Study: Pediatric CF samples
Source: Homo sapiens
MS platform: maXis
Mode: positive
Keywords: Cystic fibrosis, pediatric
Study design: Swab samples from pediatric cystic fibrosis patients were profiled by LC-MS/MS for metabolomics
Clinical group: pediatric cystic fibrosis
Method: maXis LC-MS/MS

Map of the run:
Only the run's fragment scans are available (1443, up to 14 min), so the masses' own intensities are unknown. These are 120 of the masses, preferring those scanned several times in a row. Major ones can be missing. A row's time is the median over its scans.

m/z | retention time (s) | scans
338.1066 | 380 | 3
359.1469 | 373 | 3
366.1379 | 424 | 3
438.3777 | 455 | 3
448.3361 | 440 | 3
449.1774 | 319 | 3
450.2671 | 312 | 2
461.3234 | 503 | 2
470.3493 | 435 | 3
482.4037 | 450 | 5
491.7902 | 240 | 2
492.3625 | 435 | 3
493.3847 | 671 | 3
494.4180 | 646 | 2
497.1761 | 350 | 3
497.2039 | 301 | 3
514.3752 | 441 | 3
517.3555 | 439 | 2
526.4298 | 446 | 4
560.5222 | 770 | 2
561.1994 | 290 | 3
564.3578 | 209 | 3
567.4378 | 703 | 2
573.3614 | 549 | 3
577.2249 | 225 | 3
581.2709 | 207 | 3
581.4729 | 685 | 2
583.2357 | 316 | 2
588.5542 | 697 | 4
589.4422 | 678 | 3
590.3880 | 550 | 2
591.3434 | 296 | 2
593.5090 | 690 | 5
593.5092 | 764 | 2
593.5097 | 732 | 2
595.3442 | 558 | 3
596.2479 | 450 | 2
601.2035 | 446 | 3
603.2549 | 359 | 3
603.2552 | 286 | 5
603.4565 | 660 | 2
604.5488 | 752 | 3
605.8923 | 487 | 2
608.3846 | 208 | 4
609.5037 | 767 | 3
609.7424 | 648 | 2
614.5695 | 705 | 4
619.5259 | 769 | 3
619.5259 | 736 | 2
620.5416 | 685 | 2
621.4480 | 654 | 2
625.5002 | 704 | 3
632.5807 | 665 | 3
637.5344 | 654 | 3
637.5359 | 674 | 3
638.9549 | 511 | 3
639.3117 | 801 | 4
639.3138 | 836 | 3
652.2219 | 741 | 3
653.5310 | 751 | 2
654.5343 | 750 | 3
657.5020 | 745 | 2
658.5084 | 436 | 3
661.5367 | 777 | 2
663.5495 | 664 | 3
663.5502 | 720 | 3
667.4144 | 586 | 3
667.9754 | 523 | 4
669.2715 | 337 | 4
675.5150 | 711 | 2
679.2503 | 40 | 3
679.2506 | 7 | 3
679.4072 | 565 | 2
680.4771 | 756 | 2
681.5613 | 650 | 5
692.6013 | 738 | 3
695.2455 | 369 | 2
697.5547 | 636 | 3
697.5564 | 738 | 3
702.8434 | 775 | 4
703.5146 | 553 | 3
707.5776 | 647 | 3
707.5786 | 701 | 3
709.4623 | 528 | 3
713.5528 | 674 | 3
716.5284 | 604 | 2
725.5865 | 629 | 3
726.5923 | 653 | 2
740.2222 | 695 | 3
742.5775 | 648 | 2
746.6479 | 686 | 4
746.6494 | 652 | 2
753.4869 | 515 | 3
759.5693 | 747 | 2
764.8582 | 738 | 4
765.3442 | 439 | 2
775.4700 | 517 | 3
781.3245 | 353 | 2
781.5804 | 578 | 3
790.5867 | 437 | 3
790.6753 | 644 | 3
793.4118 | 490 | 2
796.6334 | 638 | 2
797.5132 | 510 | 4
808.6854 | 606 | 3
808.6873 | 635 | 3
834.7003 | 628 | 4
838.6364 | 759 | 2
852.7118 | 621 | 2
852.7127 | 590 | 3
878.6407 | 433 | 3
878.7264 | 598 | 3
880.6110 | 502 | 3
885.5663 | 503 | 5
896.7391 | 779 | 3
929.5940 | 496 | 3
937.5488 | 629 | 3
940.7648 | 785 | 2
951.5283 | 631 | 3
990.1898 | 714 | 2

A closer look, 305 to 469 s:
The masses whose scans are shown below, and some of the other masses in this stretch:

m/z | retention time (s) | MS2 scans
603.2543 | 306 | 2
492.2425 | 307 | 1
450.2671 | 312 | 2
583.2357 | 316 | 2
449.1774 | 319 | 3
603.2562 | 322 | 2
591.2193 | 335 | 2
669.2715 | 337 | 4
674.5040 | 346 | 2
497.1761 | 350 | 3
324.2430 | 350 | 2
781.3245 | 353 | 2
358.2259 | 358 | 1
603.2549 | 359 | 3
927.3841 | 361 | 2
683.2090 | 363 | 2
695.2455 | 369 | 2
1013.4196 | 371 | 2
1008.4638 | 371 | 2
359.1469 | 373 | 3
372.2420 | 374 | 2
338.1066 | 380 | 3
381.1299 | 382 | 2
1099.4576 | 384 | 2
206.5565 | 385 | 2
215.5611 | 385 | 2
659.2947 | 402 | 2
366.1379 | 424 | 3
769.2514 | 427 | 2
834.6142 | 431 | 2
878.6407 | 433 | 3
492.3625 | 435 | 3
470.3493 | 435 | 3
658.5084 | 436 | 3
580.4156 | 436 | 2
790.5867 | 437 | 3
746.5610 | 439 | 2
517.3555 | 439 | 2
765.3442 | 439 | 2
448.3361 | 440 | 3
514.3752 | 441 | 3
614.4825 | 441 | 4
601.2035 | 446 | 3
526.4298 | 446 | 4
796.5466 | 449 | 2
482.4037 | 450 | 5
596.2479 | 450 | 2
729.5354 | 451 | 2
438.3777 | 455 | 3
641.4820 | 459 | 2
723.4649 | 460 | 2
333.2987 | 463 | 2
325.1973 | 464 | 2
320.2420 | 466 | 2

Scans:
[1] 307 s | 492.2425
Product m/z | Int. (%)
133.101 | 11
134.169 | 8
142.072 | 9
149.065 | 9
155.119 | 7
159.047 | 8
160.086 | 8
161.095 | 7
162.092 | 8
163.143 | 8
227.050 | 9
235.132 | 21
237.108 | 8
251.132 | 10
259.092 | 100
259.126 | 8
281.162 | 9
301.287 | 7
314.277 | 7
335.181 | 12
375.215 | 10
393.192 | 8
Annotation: By mass alone: 163.143 C7H19N2O2+, 160.086 C9H10N3+, 133.101 C10H13+.

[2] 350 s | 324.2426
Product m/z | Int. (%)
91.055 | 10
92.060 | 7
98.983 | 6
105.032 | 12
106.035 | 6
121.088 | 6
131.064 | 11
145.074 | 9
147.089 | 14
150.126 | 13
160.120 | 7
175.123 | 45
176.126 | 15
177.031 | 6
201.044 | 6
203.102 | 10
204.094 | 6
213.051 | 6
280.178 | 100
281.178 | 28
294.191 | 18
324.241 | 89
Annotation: Ion formula probably C21H30N3+.

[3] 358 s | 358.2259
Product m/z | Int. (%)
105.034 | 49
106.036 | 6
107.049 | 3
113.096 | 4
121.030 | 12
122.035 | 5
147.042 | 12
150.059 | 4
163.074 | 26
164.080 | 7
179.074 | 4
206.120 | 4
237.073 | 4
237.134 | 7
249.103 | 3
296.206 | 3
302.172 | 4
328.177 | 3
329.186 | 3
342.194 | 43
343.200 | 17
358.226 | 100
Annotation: Ion formula probably C24H28N3+. This scan alone may not settle the call.

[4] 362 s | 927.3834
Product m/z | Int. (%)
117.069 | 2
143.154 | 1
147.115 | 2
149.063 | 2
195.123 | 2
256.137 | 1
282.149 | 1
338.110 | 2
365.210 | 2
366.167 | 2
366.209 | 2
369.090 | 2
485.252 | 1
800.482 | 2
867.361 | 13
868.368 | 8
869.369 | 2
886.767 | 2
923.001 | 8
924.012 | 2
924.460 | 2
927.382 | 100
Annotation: Precursor loses C2H4O2 to 867.361. By mass alone: 143.154 C8H19N2+, 117.069 C9H9+.

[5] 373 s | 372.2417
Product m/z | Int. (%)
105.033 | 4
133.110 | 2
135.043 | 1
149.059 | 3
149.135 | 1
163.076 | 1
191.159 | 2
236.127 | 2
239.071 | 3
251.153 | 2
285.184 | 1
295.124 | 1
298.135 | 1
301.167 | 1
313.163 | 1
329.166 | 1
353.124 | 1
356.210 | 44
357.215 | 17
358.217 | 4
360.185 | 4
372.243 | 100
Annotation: Ion formula C25H30N3+; adduct and structure open. This scan alone may not settle the call.
Assigned peaks: m/z 251.153 C17H19N2+; m/z 356.210 C24H26N3+ (CH4 lost); m/z 372.243 precursor

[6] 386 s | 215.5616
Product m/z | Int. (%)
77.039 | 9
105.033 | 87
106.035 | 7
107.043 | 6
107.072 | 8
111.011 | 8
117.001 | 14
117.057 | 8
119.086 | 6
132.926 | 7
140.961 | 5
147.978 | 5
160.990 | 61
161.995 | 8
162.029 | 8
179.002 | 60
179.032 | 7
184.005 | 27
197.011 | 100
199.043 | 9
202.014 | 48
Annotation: Unassigned.

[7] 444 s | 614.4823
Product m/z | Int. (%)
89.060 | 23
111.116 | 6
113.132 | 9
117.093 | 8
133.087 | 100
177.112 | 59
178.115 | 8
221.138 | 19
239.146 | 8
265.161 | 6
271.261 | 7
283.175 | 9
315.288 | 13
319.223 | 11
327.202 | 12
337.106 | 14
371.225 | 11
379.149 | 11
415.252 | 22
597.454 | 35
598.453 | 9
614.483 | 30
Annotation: Ion formula C31H68NO10+; adduct and structure open. Likely class: Organooxygen compounds.
Assigned peaks: m/z 89.060 C4H9O2+; m/z 111.116 C8H15+; m/z 113.132 C8H17+; m/z 177.112 C8H17O4+; m/z 221.138 C10H21O5+; m/z 271.261 C17H35O2+; m/z 283.175 C12H27O7+; m/z 315.288 C19H39O3+; m/z 327.202 C14H31O8+; m/z 371.225 C16H35O9+; m/z 415.252 C18H39O10+; m/z 597.454 C31H65O10+ (NH3 lost); m/z 598.453 C30H64NO10+ (CH4 lost); m/z 614.483 precursor

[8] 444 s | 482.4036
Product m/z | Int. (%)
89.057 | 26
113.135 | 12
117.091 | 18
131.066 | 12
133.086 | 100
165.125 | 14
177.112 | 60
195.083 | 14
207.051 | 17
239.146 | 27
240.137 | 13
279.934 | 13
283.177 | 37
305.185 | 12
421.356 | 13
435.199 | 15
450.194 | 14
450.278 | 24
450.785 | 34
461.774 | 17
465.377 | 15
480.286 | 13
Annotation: Ion formula C25H56NO7+; adduct and structure open. This scan alone may not settle the call. Some main peaks are unassigned, so the spectrum may be mixed.

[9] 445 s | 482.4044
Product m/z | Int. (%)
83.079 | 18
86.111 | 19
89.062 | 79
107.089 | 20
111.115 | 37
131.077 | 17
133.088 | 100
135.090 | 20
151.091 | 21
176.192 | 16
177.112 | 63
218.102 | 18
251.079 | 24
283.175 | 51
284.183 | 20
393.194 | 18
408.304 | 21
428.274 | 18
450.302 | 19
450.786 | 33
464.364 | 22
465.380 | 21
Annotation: Ion formula C25H56NO7+; adduct and structure open. This scan alone may not settle the call. Some main peaks are unassigned, so the spectrum may be mixed.

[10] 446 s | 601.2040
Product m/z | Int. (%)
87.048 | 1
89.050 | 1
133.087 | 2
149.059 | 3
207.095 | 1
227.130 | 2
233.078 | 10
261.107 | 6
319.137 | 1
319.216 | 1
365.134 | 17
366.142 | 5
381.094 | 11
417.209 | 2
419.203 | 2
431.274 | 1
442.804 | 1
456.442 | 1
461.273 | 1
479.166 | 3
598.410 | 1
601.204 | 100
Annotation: Ion formula probably C32H34NaO10+. This scan alone may not settle the call.
Assigned peaks: m/z 149.059 C9H9O2+; m/z 233.078 C11H14NaO4+; m/z 365.134 C20H22NaO5+; m/z 366.142 C20H23NaO5+•; m/z 381.094 C19H18NaO7+

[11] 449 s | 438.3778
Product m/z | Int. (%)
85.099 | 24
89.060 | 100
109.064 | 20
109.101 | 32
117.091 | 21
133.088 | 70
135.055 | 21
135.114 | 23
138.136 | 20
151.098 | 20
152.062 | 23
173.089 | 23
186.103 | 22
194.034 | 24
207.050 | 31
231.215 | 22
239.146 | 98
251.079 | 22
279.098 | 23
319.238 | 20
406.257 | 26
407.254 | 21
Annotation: Ion formula probably C23H52NO6+. This scan alone may not settle the call. Some main peaks are unassigned, so the spectrum may be mixed.

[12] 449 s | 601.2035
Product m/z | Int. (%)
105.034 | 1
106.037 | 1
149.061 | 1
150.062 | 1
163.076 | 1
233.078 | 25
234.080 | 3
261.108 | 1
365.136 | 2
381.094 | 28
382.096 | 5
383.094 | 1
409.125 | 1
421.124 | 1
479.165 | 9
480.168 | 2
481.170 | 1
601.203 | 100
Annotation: Ion formula probably C32H34NaO10+. This scan alone may not settle the call.
Assigned peaks: m/z 233.078 C11H14NaO4+; m/z 261.108 C13H18NaO4+; m/z 381.094 C19H18NaO7+; m/z 479.165 C25H28NaO8+; m/z 601.203 precursor

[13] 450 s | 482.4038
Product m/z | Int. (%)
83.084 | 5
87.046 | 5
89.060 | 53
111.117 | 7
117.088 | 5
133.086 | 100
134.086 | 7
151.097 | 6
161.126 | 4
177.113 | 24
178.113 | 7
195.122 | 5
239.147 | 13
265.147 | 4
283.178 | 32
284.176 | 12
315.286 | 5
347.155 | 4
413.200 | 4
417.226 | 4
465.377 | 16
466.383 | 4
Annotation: Likely formula C25H52O7 ([M+NH4]+, ion C25H56NO7+). Likely class: Organooxygen compounds. This scan alone may not settle the call.
Assigned peaks: m/z 111.117 C8H15+; m/z 151.097 C6H15O4+; m/z 195.122 C8H19O5+; m/z 465.377 C25H53O7+ (NH3 lost)
Chance of each structure for C25H52O7 [M+NH4]+: CCCCCCCCCCCCCOCCOCCOCCOCCOCCOCCO 0.16; CC(C)CCCCCCCCCCOCCOCCOCCOCCOCCOCCO 0.12; none of these 0.72

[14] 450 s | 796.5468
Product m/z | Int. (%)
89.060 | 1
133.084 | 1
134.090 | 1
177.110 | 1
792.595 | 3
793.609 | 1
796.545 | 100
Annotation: Ion formula probably C44H79NO9P+. This scan alone may not settle the call.

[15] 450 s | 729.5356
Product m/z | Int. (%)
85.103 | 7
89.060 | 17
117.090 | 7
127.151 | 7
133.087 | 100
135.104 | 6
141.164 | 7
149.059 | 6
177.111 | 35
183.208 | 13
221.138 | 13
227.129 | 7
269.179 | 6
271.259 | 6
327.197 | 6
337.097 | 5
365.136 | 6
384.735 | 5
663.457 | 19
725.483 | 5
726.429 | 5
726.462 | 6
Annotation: Ion formula probably C37H77O13+.

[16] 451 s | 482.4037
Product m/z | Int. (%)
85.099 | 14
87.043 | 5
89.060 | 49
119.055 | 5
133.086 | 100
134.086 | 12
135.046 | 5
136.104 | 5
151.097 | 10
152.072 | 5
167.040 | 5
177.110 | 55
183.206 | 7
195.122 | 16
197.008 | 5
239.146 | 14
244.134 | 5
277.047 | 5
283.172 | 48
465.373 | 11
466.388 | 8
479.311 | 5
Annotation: Likely formula C25H52O7 ([M+NH4]+, ion C25H56NO7+). Likely class: Organooxygen compounds. This scan alone may not settle the call.
Assigned peaks: m/z 87.043 C4H7O2+; m/z 151.097 C6H15O4+; m/z 195.122 C8H19O5+
Chance of each structure for C25H52O7 [M+NH4]+: CCCCCCCCCCCCCOCCOCCOCCOCCOCCOCCO 0.16; CC(C)CCCCCCCCCCOCCOCCOCCOCCOCCOCCO 0.12; none of these 0.72

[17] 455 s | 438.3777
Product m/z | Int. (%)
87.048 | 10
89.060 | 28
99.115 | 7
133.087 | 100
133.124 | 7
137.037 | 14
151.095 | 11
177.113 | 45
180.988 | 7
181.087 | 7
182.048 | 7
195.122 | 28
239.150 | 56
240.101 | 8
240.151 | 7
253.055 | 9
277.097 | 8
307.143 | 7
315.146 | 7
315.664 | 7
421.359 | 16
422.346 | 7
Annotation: Likely formula C23H48O6 ([M+NH4]+, ion C23H52NO6+).

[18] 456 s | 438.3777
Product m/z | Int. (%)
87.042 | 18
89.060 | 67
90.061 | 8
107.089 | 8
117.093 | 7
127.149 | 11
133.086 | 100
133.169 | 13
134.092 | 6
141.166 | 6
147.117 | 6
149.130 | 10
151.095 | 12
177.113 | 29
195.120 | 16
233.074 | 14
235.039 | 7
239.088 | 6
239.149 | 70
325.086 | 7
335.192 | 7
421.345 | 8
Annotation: Likely formula C23H48O6 ([M+NH4]+, ion C23H52NO6+). Likely class: Organooxygen compounds.
Assigned peaks: m/z 147.117 C11H15+; m/z 151.095 C6H15O4+; m/z 239.149 C10H23O6+
Chance of each structure for C23H48O6 [M+NH4]+: 2-[2-[2-[2-(2-tridecoxyethoxy)ethoxy]ethoxy]ethoxy]ethanol, CCCCCCCCCCCCCOCCOCCOCCOCCOCCO 0.38; none of these 0.62

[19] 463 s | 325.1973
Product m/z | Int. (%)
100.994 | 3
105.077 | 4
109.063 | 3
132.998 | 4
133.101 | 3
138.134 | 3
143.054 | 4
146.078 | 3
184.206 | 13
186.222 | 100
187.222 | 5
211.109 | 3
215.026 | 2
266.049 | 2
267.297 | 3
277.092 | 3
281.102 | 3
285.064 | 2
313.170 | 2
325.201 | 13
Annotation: Ion formula C16H30NaO5+; adduct and structure open. This ion alone may not settle the call. Some main peaks are unassigned, so the spectrum may be mixed.

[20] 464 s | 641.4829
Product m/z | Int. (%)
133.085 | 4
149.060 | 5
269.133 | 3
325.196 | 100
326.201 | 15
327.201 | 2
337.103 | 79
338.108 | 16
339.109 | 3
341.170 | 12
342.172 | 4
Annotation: Ion formula probably C33H69O11+. This scan alone may not settle the call.

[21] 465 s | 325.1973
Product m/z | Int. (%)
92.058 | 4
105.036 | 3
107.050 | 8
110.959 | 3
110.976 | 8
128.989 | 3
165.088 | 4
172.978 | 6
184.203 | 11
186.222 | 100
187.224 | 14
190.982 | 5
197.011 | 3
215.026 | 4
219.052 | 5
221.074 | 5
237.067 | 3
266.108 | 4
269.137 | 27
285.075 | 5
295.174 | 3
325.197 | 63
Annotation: Ion formula probably C16H30NaO5+. This ion alone may not settle the call. Some main peaks are unassigned, so the spectrum may be mixed.

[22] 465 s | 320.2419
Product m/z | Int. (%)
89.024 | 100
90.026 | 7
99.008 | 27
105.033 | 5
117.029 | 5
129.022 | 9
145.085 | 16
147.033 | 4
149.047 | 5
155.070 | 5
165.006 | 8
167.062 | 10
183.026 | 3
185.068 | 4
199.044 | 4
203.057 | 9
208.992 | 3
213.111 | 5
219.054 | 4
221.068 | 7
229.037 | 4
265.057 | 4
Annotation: Probably not a sample metabolite as such: magnesium adduct ion, MgC16H32N4O+.

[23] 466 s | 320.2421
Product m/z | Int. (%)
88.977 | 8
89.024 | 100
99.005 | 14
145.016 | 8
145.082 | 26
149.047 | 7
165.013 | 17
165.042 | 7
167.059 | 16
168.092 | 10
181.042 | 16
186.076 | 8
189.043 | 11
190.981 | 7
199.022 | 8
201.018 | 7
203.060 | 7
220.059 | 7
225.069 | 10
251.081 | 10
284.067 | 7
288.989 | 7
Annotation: Ion formula probably C16H34NO5+. This scan alone may not settle the call.

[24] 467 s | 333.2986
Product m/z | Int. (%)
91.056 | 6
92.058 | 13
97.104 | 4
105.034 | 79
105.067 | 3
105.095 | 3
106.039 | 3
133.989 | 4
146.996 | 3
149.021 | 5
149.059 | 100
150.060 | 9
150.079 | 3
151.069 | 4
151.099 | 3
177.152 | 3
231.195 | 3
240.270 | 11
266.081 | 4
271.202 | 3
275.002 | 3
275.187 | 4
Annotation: Ion formula probably C19H41O4+. This scan alone may not settle the call.

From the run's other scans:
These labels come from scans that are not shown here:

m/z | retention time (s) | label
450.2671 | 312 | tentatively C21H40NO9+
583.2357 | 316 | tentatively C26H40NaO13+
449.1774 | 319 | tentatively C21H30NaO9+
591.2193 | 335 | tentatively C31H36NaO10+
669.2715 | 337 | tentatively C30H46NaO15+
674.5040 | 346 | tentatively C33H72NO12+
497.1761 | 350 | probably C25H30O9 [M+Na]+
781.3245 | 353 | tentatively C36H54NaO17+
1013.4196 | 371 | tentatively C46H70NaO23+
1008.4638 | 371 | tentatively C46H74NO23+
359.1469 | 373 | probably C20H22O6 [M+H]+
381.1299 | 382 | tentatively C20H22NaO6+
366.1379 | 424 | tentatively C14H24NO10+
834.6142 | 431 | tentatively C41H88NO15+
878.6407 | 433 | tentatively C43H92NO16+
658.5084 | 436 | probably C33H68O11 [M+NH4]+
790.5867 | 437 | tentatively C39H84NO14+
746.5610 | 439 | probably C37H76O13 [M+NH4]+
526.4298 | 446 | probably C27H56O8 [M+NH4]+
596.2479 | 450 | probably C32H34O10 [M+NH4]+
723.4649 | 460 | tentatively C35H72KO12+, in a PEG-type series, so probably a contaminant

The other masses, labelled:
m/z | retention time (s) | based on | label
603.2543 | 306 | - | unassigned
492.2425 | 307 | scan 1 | unassigned
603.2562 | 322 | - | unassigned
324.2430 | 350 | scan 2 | tentatively C21H30N3+
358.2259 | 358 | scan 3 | tentatively C24H28N3+
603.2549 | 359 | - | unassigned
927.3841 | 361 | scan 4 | unassigned
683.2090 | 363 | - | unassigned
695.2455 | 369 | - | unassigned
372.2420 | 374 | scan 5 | probably C25H30N3+
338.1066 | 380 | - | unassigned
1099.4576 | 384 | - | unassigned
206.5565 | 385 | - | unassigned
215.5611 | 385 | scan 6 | unassigned
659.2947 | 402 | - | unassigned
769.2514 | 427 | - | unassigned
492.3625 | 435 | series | probably a PEG-type polymer or detergent, one of a series with steps of C2H4O
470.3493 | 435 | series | probably a PEG-type polymer or detergent, one of a series with steps of C2H4O
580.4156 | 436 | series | probably a PEG-type polymer or detergent, one of a series with steps of C2H4O
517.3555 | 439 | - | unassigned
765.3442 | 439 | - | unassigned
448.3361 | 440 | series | probably a PEG-type polymer or detergent, one of a series with steps of C2H4O
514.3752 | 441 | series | probably a PEG-type polymer or detergent, one of a series with steps of C2H4O
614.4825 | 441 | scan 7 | C31H68NO10+
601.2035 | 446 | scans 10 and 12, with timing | probably [M+Na]+ of the molecule that gives 596.2479 (C32H34O10)
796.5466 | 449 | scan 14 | tentatively C44H79NO9P+
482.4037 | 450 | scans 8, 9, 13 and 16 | probably C25H52O7 [M+NH4]+
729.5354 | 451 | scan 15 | tentatively C37H77O13+
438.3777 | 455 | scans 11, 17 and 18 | probably C23H48O6 [M+NH4]+
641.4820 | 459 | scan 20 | tentatively C33H69O11+
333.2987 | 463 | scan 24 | tentatively C19H41O4+
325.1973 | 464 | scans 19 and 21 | probably C16H30NaO5+ (the spectrum may be mixed)
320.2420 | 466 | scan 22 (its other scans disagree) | probably a magnesium adduct ion

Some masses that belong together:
- At 450 s, 2 masses probably come from one molecule, C32H34O10: 596.2479 [M+NH4]+ and 601.2035 [M+Na]+.